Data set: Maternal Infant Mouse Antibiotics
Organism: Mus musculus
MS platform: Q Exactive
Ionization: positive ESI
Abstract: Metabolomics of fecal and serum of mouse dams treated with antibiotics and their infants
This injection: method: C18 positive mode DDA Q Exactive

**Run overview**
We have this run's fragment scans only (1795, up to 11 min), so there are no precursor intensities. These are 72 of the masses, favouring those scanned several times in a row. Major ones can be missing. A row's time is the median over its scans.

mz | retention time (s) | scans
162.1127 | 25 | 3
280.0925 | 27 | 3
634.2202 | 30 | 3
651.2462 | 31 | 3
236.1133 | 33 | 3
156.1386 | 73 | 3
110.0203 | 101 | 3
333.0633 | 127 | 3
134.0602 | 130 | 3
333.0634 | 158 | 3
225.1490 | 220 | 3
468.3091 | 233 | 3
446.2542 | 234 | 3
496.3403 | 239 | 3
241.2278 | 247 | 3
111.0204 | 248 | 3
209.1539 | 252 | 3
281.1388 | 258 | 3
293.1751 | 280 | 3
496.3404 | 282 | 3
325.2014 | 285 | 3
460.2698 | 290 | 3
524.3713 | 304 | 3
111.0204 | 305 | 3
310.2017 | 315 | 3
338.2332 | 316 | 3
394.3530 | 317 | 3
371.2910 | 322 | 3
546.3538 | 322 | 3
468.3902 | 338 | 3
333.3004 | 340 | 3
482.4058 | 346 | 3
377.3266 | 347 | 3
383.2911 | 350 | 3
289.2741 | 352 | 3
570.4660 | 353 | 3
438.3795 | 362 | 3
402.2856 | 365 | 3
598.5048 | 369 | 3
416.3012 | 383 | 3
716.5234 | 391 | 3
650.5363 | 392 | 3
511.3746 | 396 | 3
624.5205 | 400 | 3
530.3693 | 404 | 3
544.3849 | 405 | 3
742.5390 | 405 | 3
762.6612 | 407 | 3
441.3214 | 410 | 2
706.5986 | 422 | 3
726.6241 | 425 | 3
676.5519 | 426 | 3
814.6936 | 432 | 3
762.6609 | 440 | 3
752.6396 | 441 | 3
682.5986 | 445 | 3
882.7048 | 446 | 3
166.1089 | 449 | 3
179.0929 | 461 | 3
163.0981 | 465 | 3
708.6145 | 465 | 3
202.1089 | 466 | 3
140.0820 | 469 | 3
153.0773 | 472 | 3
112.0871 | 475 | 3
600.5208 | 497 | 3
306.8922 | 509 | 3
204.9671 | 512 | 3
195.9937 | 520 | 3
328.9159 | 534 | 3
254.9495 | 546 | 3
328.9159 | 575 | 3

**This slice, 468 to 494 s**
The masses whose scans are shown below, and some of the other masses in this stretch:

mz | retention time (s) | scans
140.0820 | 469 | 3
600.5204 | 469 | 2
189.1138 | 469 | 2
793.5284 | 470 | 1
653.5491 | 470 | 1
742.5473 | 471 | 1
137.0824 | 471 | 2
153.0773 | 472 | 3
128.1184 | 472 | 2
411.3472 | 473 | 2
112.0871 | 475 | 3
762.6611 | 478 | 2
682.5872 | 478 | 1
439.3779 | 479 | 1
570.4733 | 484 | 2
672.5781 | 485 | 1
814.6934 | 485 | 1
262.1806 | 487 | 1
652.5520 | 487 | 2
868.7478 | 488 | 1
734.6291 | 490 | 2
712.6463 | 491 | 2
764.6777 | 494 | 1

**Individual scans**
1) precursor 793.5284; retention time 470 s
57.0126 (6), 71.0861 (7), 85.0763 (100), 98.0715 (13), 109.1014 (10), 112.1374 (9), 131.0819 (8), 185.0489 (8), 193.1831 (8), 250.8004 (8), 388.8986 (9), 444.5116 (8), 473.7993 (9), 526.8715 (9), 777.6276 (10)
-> Low-mass fragments fit 131.0819 C5H11N2O2+, 109.1014 C8H13+, 98.0715 C4H8N3+, 85.0763 C4H9N2+, 71.0861 C5H11+.

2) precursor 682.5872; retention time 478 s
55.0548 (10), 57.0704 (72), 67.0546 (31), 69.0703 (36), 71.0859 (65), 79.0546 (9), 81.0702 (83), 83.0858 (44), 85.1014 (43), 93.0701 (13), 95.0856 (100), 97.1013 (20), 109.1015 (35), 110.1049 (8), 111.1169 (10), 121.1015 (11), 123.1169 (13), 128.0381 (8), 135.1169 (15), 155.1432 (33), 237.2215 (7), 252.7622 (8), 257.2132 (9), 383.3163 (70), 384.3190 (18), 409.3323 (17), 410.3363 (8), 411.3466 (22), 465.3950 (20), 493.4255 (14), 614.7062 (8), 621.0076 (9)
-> Low-mass fragments fit 95.0856 C7H11+, 83.0858 C6H11+, 81.0702 C6H9+, 71.0859 C5H11+, 57.0704 C4H9+.

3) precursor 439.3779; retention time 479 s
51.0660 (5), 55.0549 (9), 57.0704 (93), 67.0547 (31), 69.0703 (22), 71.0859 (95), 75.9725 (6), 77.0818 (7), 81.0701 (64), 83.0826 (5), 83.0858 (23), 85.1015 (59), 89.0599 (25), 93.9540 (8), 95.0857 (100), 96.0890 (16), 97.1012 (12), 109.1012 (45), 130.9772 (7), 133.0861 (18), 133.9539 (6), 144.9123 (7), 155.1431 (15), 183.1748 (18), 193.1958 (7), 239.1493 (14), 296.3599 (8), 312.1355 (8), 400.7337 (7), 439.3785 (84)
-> Peaks explained: 109.1012 C8H13+, 95.0857 C7H11+, 85.1015 C6H13+, 81.0701 C6H9+, 71.0859 C5H11+, 57.0704 C4H9+. Composition C27H51O4+; not identified further. May be an in-source fragment.

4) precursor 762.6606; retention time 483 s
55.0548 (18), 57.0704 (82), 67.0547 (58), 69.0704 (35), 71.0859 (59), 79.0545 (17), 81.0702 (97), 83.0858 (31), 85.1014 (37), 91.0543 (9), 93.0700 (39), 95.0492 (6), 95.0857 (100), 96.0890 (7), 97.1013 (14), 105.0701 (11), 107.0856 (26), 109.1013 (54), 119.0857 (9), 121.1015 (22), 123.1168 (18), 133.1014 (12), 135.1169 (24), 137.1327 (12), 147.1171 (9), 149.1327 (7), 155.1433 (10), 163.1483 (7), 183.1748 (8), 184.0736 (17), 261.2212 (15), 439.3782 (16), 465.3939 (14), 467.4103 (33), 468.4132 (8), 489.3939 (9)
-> Assigned product ions: 95.0857 C7H11+, 81.0702 C6H9+, 57.0704 C4H9+. Likely formula C47H84O6 ([M+NH4]+, ion C47H88NO6+).

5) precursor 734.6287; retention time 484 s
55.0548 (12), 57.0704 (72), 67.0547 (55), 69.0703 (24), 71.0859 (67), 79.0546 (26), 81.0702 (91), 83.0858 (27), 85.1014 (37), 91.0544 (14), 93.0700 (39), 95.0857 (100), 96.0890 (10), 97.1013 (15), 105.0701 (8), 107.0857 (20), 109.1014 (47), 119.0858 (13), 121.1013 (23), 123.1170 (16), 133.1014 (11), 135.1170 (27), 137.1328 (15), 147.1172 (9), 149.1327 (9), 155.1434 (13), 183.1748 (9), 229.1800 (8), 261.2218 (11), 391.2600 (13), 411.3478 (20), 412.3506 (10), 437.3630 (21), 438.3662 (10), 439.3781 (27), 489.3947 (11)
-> Composition C43H85NNaO6+; not identified further. Another ion of the same compound would help confirm this.

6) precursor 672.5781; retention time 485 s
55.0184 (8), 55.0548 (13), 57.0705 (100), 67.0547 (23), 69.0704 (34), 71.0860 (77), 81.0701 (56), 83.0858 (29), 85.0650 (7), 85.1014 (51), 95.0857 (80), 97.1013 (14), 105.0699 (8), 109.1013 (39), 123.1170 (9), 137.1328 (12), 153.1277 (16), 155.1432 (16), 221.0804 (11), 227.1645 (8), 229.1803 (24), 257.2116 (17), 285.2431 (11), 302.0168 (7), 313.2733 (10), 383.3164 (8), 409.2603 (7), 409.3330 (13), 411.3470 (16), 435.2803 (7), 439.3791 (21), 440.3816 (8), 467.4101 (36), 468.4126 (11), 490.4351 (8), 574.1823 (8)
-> Fragment formulas: 109.1013 C8H13+, 95.0857 C7H11+, 85.1014 C6H13+, 81.0701 C6H9+, 71.0860 C5H11+, 57.0705 C4H9+. Composition C39H78NO7+; not identified further.

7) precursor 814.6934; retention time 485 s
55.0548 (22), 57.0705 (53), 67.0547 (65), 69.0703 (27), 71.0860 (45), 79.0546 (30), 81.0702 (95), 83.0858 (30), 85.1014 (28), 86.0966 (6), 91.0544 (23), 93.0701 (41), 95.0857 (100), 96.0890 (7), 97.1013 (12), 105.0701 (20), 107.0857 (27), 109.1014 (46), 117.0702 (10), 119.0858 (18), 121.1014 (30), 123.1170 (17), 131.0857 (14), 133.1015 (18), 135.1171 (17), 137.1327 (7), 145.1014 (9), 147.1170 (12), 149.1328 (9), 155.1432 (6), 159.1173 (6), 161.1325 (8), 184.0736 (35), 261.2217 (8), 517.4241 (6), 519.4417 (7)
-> Peaks explained: 95.0857 C7H11+, 81.0702 C6H9+, 67.0547 C5H7+, 57.0705 C4H9+. The ion is best explained as C51H92NO6+.

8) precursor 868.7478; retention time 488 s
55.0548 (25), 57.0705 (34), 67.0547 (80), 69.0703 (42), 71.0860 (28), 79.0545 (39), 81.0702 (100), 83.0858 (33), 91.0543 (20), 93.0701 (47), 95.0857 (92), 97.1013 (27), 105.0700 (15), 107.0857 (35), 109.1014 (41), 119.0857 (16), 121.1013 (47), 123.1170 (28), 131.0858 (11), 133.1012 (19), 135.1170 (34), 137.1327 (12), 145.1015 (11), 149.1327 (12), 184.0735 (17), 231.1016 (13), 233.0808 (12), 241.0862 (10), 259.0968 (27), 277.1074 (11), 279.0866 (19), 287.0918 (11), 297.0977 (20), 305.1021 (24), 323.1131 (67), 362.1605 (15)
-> Low-mass fragments fit 121.1013 C9H13+, 95.0857 C7H11+, 93.0701 C7H9+, 81.0702 C6H9+, 67.0547 C5H7+.

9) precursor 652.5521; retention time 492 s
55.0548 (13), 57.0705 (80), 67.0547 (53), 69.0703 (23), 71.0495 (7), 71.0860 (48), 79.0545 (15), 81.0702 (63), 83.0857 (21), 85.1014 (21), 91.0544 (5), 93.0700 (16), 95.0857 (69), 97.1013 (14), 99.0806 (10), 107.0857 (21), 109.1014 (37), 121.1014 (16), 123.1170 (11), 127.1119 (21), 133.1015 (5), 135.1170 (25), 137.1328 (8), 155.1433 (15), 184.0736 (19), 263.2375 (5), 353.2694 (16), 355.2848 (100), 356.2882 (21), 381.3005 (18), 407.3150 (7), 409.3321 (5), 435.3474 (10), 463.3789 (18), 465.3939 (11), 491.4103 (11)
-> Fragment formulas: 355.2848 C21H39O4+, 95.0857 C7H11+, 81.0702 C6H9+, 57.0705 C4H9+. Likely formula C39H70O6 ([M+NH4]+, ion C39H74NO6+). Likely class: Glycerolipids.

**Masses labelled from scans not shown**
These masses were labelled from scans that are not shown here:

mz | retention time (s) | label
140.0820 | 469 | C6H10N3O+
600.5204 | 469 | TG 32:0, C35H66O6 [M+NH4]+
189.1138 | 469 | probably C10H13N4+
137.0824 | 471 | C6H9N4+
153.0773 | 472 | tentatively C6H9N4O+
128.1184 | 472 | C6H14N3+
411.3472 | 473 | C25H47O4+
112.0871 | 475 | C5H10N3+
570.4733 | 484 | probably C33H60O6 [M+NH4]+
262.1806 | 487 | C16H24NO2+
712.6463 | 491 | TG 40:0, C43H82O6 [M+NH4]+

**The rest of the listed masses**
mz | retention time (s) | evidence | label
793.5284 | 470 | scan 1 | no label
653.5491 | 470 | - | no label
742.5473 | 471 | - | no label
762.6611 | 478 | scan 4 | probably C47H84O6 [M+NH4]+
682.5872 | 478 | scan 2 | no label
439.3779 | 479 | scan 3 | C27H51O4+
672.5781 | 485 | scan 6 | C39H78NO7+
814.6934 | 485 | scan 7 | C51H92NO6+
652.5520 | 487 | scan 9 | probably C39H70O6 [M+NH4]+
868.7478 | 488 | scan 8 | no label
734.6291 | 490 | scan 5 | probably C43H85NNaO6+
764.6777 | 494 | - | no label